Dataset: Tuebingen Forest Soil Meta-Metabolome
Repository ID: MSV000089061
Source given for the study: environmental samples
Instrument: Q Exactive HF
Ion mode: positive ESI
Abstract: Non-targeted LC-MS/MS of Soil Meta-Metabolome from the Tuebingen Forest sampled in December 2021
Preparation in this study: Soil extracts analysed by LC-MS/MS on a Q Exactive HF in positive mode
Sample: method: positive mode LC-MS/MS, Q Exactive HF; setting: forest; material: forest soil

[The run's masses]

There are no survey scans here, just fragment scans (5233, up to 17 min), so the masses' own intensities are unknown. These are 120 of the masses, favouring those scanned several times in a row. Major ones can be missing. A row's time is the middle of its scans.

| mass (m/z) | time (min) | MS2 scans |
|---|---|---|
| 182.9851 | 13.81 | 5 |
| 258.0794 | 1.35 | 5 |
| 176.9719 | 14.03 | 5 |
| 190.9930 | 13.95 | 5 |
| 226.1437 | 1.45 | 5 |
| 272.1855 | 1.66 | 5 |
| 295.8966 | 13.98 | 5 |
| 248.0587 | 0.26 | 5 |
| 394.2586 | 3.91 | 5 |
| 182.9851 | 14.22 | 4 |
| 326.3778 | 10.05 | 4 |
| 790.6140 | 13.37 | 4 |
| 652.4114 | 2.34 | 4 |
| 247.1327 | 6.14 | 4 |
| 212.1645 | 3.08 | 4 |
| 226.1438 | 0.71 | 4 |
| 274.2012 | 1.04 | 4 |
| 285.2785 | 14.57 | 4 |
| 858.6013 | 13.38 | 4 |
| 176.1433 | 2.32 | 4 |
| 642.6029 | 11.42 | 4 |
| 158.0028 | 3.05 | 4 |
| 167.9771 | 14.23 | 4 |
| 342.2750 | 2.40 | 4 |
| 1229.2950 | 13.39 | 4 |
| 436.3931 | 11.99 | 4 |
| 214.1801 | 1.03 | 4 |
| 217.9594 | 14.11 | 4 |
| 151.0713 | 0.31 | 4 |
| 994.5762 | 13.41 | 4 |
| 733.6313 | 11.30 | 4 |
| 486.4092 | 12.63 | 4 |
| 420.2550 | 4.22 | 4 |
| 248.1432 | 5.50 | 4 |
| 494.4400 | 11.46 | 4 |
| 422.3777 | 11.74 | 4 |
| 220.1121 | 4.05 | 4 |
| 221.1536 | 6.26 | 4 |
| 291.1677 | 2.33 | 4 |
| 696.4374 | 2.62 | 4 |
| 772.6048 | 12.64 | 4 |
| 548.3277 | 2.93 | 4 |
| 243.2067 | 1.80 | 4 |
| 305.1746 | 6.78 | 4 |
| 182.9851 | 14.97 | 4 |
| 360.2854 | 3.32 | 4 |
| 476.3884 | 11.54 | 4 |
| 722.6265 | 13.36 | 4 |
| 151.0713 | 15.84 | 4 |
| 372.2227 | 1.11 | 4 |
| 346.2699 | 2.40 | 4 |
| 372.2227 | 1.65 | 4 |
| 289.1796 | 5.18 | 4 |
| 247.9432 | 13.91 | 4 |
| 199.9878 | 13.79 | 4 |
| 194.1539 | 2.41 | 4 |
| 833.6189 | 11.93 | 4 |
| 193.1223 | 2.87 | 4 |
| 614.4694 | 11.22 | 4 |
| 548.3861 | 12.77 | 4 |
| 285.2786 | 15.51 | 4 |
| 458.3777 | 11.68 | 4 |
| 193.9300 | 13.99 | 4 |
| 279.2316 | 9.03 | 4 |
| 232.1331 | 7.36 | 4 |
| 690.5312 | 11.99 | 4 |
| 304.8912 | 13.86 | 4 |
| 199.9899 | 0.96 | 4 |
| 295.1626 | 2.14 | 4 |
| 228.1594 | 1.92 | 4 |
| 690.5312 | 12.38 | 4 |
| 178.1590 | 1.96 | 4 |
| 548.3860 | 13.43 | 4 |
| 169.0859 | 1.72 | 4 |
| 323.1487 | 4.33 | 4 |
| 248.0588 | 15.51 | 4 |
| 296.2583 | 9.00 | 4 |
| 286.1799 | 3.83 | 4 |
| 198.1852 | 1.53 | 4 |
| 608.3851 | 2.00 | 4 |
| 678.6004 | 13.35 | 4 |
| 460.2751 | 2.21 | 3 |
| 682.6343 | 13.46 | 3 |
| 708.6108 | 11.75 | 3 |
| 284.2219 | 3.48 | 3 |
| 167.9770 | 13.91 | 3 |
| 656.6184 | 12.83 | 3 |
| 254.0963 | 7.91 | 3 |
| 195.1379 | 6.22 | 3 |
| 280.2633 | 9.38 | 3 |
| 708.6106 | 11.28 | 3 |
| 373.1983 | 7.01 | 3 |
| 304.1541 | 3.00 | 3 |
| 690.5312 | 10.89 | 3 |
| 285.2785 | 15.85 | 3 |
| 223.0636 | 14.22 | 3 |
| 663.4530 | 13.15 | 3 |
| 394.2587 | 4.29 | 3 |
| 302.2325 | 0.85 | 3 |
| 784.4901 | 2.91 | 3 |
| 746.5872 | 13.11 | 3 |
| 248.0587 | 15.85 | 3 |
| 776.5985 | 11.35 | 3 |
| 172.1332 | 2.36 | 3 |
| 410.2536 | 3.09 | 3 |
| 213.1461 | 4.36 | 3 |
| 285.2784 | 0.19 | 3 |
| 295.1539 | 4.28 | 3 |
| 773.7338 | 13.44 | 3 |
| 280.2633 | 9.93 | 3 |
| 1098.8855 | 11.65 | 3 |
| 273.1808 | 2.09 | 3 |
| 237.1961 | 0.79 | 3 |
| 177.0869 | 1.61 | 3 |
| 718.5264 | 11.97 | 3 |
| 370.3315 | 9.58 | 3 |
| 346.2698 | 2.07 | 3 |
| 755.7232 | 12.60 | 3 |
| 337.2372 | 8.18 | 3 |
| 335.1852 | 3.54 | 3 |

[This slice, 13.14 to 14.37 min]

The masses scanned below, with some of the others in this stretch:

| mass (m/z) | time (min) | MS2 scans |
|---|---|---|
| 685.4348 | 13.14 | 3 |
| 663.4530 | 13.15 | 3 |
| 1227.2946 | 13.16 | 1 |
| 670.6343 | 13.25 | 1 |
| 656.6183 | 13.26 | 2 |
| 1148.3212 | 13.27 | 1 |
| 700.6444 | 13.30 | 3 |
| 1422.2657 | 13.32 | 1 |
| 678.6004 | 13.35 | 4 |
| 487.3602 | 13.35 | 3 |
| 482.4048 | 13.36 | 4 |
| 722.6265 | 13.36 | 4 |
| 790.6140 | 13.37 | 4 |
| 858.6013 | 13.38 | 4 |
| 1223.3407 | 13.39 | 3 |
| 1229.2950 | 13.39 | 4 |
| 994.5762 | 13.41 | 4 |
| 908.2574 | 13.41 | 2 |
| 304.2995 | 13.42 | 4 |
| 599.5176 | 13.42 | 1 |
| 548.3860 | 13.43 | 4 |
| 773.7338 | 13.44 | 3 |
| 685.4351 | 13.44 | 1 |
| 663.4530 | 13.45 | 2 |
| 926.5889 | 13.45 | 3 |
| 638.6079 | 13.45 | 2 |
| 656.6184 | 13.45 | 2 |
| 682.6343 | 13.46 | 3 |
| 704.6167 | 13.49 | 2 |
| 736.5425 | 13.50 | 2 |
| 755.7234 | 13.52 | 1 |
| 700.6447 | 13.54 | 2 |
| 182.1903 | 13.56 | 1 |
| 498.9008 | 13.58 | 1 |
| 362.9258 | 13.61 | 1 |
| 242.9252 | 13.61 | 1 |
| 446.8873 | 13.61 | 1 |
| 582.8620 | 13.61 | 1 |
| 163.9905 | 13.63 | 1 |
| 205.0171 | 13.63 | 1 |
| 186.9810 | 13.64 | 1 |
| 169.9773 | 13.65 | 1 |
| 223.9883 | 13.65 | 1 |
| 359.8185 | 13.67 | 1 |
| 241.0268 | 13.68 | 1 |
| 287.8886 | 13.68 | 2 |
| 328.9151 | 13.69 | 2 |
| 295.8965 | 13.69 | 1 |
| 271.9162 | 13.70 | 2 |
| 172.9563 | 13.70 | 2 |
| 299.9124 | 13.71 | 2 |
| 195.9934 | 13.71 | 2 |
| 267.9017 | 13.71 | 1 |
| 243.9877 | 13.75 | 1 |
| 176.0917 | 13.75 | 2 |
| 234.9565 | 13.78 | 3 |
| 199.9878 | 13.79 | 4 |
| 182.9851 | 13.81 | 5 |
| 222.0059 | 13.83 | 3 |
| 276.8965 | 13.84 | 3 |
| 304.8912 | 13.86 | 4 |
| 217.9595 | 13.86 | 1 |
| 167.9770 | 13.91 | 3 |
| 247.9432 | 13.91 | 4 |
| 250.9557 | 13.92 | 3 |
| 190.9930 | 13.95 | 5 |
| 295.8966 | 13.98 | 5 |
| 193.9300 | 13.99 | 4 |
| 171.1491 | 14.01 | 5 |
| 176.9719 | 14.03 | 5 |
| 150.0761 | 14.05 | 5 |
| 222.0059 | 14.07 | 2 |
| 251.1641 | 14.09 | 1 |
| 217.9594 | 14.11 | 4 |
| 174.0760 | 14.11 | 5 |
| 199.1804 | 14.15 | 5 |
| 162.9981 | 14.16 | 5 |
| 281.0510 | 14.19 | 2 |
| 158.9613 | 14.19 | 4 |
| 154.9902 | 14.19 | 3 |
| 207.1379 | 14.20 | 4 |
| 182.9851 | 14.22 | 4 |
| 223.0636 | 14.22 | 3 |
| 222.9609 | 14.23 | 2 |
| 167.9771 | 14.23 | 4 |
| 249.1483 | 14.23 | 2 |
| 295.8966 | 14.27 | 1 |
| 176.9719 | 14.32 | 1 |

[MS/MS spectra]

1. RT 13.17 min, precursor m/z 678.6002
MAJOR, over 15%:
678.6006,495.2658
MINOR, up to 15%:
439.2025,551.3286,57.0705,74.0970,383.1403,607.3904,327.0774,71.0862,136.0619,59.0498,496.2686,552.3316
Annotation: Ion formula C40H81NNaO5+; adduct and structure open. Another ion of the same compound would help confirm this.

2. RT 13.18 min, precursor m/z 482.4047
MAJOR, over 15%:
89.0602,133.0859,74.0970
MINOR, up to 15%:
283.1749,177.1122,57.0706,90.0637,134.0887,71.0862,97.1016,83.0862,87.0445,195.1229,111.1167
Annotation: Ion formula C25H56NO7+; adduct and structure open.
Assigned peaks: 283.1749 = C12H27O7+ | 57.0706 = C4H9+

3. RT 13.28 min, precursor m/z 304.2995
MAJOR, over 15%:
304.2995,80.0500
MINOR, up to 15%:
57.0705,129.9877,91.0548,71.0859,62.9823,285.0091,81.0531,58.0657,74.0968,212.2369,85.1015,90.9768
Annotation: Cetylpyridinium, CCCCCCCCCCCCCCCC[n+]1ccccc1 or a close isomer (C21H38N, [M]+).
Assigned peaks: 304.2995 = C21H38N+ (precursor) | 91.0548 = C7H7+ | 80.0500 = C5H6N+ | 71.0859 = C5H11+ | 58.0657 = C3H8N+ | 57.0705 = C4H9+

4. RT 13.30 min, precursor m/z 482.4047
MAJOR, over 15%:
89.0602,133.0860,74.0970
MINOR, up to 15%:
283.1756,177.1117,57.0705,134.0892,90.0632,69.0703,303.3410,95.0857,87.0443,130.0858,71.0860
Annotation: Ion formula C25H56NO7+; adduct and structure open.
Assigned peaks: 283.1756 = C12H27O7+ | 57.0705 = C4H9+

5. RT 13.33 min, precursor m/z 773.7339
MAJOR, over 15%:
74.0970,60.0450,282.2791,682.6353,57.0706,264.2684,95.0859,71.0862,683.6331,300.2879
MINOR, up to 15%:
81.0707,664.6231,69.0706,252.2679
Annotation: Low-mass fragments fit 95.0859 C7H11+, 74.0970 C4H12N+. Formula: undetermined. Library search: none.

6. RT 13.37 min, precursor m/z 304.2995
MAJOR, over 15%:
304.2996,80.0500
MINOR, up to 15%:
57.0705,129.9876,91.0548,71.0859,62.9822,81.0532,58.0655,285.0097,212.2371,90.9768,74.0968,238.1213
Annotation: Cetylpyridinium, CCCCCCCCCCCCCCCC[n+]1ccccc1 or a close isomer (C21H38N, [M]+).
Assigned peaks: 304.2996 = C21H38N+ (precursor) | 212.2371 = C14H30N+ | 91.0548 = C7H7+ | 80.0500 = C5H6N+ | 71.0859 = C5H11+ | 58.0655 = C3H8N+ | 57.0705 = C4H9+

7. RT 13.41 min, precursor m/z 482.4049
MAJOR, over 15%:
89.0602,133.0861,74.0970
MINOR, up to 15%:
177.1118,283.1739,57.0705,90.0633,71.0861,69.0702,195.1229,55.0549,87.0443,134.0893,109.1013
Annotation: Ion formula C25H56NO7+; adduct and structure open. Class: Organooxygen compounds.
Assigned peaks: 71.0861 = C5H11+ | 57.0705 = C4H9+

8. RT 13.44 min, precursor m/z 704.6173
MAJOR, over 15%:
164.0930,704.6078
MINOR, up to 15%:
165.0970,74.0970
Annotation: Ion formula C42H83NNaO5+; adduct and structure open. Another ion of the same compound would help confirm this.

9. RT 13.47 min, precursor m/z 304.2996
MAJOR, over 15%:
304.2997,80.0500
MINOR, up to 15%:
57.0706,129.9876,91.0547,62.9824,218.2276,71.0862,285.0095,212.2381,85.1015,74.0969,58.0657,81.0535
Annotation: Cetylpyridinium, CCCCCCCCCCCCCCCC[n+]1ccccc1 or a close isomer (C21H38N, [M]+).
Assigned peaks: 304.2997 = C21H38N+ (precursor) | 212.2381 = C14H30N+ | 91.0547 = C7H7+ | 80.0500 = C5H6N+ | 71.0862 = C5H11+ | 57.0706 = C4H9+

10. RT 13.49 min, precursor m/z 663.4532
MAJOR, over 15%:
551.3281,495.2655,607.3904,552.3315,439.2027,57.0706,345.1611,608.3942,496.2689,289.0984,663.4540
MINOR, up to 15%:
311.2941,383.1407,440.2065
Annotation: Tentative: Tris(2,4-di-tert-butylphenyl)phosphate (C42H63O4P, [M+H]+), CC(C)(C)c1ccc(OP(=O)(Oc2ccc(C(C)(C)C)cc2C(C)(C)C)Oc2ccc(C(C)(C)C)cc2C(C)(C)C)c(C(C)(C)C)c1, or a close isomer.
Assigned peaks: 663.4540 = C42H64O4P+ (precursor) | 607.3904 = C38H56O4P+ | 551.3281 = C34H48O4P+ | 495.2655 = C30H40O4P+ | 439.2027 = C26H32O4P+ | 383.1407 = C22H24O4P+

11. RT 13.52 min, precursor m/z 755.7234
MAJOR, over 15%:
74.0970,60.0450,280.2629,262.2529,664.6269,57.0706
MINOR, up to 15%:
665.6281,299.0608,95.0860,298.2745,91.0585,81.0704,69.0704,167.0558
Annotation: Low-mass fragments fit 95.0860 C7H11+, 81.0704 C6H9+, 74.0970 C4H12N+, 69.0704 C5H9+. Formula: undetermined. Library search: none.

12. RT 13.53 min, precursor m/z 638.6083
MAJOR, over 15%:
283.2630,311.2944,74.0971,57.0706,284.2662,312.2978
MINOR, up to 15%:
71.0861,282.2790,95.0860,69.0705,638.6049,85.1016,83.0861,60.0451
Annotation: Tentative composition C40H80NO4+.
Assigned peaks: 638.6049 = C40H80NO4+ (precursor) | 311.2944 = C20H39O2+ | 283.2630 = C18H35O2+ | 282.2790 = C18H36NO+ | 95.0860 = C7H11+ | 85.1016 = C6H13+ | 83.0861 = C6H11+ | 71.0861 = C5H11+ | 69.0705 = C5H9+ | 57.0706 = C4H9+

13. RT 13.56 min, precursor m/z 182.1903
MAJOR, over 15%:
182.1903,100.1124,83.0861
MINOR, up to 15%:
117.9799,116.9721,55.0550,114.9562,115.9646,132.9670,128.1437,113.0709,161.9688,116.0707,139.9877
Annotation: Tentative composition C12H24N+. The call may need more than this one scan.
Assigned peaks: 182.1903 = C12H24N+ (precursor) | 128.1437 = C8H18N+ | 100.1124 = C6H14N+ | 83.0861 = C6H11+ | 55.0550 = C4H7+

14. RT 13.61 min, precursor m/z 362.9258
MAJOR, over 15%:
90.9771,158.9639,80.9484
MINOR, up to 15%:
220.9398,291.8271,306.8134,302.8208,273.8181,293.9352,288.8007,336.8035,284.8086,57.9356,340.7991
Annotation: Reads as salt cluster ion.

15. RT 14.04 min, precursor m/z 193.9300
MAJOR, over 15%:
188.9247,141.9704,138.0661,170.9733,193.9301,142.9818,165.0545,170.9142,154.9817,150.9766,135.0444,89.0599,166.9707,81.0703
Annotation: Reads as inorganic or metal-containing ion. This scan alone may not settle the call.

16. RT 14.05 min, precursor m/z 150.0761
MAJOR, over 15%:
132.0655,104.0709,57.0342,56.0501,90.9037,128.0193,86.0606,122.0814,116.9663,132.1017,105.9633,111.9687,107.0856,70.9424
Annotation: Ion C5H12NO4+, likely [M+H]+ of C5H11NO4; structure open.

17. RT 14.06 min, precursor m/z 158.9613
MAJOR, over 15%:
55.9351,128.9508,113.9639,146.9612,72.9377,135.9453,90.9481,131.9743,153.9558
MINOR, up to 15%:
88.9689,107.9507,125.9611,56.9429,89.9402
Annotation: Reads as salt cluster ion.

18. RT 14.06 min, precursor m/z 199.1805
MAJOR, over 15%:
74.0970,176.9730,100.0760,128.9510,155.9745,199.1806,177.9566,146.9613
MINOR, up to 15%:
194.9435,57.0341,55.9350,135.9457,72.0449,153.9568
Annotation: Ion C11H23N2O+, likely [M+H]+ of C11H22N2O; structure open.

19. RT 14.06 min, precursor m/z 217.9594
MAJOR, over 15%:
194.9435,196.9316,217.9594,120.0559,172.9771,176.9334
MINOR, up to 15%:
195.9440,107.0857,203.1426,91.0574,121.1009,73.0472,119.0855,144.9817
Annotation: Reads as inorganic or metal-containing ion. This scan alone may not settle the call.

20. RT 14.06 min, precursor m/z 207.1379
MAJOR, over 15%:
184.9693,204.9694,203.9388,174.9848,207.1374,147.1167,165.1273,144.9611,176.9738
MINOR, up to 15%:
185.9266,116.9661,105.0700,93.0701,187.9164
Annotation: Tentative composition C13H19O2+. Some main peaks are unassigned, so the spectrum may be mixed.

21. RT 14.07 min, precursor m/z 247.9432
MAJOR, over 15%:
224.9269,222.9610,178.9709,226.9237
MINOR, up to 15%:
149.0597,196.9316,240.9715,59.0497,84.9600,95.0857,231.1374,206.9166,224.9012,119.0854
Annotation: Reads as inorganic or metal-containing ion.

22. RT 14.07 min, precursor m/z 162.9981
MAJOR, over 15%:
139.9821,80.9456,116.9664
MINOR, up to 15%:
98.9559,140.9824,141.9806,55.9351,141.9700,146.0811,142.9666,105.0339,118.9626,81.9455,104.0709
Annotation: Reads as inorganic or metal-containing ion.

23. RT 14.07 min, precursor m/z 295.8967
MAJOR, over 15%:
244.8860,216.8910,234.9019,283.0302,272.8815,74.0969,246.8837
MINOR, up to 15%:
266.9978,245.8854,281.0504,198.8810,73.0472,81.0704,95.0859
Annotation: Reads as inorganic or metal-containing ion.

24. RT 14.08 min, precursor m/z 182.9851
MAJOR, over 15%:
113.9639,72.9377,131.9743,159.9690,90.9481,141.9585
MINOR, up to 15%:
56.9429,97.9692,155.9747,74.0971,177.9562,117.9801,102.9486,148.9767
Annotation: Reads as inorganic or metal-containing ion.

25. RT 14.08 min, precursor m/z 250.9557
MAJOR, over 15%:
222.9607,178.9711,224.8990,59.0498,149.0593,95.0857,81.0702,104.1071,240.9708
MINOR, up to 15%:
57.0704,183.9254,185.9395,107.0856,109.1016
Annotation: Reads as inorganic or metal-containing ion.

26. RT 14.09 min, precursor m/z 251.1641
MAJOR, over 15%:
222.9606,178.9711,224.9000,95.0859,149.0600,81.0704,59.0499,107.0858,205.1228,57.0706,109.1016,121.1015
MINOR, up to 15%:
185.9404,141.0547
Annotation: Ion formula C15H23O3+; adduct and structure open. Some main peaks are unassigned, so the spectrum may be mixed.

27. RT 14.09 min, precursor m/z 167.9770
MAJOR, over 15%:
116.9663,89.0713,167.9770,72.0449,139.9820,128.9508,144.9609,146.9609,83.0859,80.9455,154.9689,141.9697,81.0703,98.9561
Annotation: Mass differences fit CO to 139.9820. Formula: undetermined. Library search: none.

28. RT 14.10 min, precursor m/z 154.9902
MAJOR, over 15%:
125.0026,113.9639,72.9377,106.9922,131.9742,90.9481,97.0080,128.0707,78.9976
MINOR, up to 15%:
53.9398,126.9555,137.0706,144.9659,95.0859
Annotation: Likely iron adduct ion: FeC4H7N2O+.

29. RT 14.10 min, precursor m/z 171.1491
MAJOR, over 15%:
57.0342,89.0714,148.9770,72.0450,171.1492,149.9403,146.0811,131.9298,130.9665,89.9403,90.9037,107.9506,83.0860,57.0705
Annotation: Ion C9H19N2O+, likely [M+H]+ of C9H18N2O; structure open. Some main peaks are unassigned, so the spectrum may be mixed.

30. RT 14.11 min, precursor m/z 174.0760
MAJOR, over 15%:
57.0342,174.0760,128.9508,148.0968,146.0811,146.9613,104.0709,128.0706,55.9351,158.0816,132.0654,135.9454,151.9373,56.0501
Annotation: Tentative composition C7H12NO4+.
Assigned peaks: 174.0760 = C7H12NO4+ (precursor) | 146.0811 = C6H12NO3+ | 132.0654 = C5H10NO3+ | 128.0706 = C6H10NO2+ | 104.0709 = C4H10NO2+ | 57.0342 = C3H5O+ | 56.0501 = C3H6N+

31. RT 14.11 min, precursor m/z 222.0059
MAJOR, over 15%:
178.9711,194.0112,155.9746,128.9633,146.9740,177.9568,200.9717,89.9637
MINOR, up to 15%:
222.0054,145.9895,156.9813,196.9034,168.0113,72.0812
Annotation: Likely iron adduct ion: FeC5H12NO5+.

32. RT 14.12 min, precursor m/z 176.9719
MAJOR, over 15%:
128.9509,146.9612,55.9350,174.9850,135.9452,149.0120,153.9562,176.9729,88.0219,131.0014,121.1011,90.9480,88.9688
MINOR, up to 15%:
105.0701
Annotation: Likely iron adduct ion: FeC4H6N2ONa+.

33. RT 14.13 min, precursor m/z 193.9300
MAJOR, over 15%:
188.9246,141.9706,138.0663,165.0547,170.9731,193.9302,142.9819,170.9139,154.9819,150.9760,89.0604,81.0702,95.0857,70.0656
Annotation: Reads as inorganic or metal-containing ion. This scan alone may not settle the call.

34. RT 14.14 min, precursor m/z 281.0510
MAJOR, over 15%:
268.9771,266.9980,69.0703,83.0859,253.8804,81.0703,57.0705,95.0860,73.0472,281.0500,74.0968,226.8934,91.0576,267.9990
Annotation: Likely magnesium adduct ion: MgC8H16NO6Cl+.

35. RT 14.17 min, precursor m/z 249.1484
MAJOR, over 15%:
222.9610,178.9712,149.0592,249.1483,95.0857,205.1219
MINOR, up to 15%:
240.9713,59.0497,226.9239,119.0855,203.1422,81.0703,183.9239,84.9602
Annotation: Ion C15H21O3+, likely [M+H]+ of C15H20O3; structure open. Some main peaks are unassigned, so the spectrum may be mixed.

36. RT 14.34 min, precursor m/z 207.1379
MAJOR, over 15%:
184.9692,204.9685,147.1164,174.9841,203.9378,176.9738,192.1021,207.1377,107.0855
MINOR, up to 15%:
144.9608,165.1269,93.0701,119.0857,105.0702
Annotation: Tentative composition C13H19O2+. Some main peaks are unassigned, so the spectrum may be mixed.

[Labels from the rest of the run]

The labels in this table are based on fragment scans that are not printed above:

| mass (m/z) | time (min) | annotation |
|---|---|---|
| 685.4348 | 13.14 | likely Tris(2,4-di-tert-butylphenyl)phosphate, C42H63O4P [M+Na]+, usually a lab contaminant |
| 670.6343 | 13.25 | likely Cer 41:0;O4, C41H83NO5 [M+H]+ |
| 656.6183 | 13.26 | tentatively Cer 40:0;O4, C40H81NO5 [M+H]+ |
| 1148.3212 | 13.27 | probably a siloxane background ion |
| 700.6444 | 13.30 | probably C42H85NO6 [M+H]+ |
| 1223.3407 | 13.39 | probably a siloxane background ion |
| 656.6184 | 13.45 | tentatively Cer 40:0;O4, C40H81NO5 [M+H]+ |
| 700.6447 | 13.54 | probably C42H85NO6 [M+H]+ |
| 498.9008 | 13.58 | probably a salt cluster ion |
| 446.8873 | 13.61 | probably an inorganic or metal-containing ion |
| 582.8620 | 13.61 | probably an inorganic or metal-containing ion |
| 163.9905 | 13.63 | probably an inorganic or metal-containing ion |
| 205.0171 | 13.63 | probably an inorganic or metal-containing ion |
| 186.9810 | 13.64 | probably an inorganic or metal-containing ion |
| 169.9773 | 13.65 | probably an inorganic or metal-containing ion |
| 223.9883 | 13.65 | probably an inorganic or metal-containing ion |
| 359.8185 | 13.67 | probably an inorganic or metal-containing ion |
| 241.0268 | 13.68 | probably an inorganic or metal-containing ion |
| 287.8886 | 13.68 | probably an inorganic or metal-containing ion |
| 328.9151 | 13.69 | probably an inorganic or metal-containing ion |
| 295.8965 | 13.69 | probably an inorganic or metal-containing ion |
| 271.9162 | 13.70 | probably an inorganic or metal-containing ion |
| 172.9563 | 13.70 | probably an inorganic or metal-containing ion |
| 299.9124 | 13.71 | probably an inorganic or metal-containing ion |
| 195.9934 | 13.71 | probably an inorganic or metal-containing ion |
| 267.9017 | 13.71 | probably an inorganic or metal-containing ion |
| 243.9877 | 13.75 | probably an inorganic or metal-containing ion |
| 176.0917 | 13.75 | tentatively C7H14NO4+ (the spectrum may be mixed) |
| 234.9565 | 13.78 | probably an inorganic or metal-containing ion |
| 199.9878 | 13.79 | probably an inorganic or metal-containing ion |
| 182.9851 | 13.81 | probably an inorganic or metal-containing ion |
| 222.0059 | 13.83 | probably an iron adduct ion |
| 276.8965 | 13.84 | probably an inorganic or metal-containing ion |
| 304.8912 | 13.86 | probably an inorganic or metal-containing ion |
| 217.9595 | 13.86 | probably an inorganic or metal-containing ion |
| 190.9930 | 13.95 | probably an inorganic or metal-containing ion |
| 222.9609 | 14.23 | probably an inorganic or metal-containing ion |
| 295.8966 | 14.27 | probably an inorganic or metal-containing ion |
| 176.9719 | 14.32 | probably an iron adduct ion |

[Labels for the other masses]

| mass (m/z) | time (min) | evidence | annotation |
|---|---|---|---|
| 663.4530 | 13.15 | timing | probably [M+H]+ of the molecule that gives 685.4348 (likely Tris(2,4-di-tert-butylphenyl)phosphate), usually a lab contaminant |
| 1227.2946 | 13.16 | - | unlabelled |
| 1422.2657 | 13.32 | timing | probably [2M+Na]+ of the molecule that gives 700.6444 (C42H85NO6) |
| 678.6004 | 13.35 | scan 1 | probably C40H81NNaO5+ |
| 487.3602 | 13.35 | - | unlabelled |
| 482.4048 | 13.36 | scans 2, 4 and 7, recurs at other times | C25H56NO7+ (perhaps background, or a peak's tail) |
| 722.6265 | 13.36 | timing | probably [M+Na]+ of the molecule that gives 700.6444 (C42H85NO6) |
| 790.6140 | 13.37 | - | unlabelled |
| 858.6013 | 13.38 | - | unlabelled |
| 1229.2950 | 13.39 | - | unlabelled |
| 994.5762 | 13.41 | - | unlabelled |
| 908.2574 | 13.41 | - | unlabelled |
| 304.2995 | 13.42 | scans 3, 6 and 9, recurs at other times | Cetylpyridinium or an isomer, C21H38N [M]+, usually a lab contaminant (perhaps background, or a peak's tail) |
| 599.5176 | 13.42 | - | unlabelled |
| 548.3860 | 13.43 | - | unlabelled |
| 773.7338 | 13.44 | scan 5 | unlabelled |
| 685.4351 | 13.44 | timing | probably [M+Na]+ of the molecule that gives 663.4530 (tentatively Tris(2,4-di-tert-butylphenyl)phosphate or an isomer), usually a lab contaminant |
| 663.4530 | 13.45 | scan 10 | tentatively Tris(2,4-di-tert-butylphenyl)phosphate or an isomer, C42H63O4P [M+H]+, usually a lab contaminant |
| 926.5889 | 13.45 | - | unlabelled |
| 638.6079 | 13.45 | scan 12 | tentatively C40H80NO4+ |
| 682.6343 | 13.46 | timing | probably [M+H-H2O]+ of the molecule that gives 700.6447 (C42H85NO6) |
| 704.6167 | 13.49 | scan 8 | probably C42H83NNaO5+ |
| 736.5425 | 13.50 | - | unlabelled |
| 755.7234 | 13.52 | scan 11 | unlabelled |
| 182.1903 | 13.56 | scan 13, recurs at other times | tentatively C12H24N+ (perhaps background, or a peak's tail) |
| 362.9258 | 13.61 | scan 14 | probably a salt cluster ion |
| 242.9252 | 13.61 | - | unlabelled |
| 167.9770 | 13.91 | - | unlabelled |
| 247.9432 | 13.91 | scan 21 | probably an inorganic or metal-containing ion |
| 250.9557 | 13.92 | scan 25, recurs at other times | probably an inorganic or metal-containing ion (perhaps background, or a peak's tail) |
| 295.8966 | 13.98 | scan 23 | probably an inorganic or metal-containing ion |
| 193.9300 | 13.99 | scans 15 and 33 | probably an inorganic or metal-containing ion |
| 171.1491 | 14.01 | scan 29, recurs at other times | probably C9H18N2O [M+H]+ (the spectrum may be mixed) (perhaps background, or a peak's tail) |
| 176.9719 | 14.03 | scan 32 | probably an iron adduct ion |
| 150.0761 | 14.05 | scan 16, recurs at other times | probably C5H11NO4 [M+H]+ (perhaps background, or a peak's tail) |
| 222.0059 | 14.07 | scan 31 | probably an iron adduct ion |
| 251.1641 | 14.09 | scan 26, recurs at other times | probably C15H23O3+ (the spectrum may be mixed) (perhaps background, or a peak's tail) |
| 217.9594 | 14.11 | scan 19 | probably an inorganic or metal-containing ion |
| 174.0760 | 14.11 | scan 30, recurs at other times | tentatively C7H12NO4+ (perhaps background, or a peak's tail) |
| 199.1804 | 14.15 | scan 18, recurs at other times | probably C11H22N2O [M+H]+ (perhaps background, or a peak's tail) |
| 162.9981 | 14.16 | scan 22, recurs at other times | probably an inorganic or metal-containing ion (perhaps background, or a peak's tail) |
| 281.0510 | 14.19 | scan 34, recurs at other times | probably a magnesium adduct ion (perhaps background, or a peak's tail) |
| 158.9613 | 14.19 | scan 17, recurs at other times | probably a salt cluster ion (perhaps background, or a peak's tail) |
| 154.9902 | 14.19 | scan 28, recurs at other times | probably an iron adduct ion (perhaps background, or a peak's tail) |
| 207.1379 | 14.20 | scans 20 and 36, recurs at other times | tentatively C13H19O2+ (the spectrum may be mixed) (perhaps background, or a peak's tail) |
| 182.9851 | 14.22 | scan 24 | probably an inorganic or metal-containing ion |
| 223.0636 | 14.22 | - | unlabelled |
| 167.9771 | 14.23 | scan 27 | unlabelled |
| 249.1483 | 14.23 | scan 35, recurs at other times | probably C15H20O3 [M+H]+ (the spectrum may be mixed) (perhaps background, or a peak's tail) |

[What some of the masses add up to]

- At 13.14 min, 2 masses probably come from one molecule, likely Tris(2,4-di-tert-butylphenyl)phosphate (C42H63O4P), usually a lab contaminant: 685.4348 [M+Na]+ and 663.4530 [M+H]+.
- At 13.30 min, 3 masses probably come from one molecule, C42H85NO6: 700.6444 [M+H]+, 722.6265 [M+Na]+ and 1422.2657 [2M+Na]+.
- At 13.45 min, 2 masses probably come from one molecule, tentatively Tris(2,4-di-tert-butylphenyl)phosphate or an isomer (C42H63O4P), usually a lab contaminant: 663.4530 [M+H]+ and 685.4351 [M+Na]+.
- At 13.54 min, 2 masses probably come from one molecule, C42H85NO6: 700.6447 [M+H]+ and 682.6343 [M+H-H2O]+.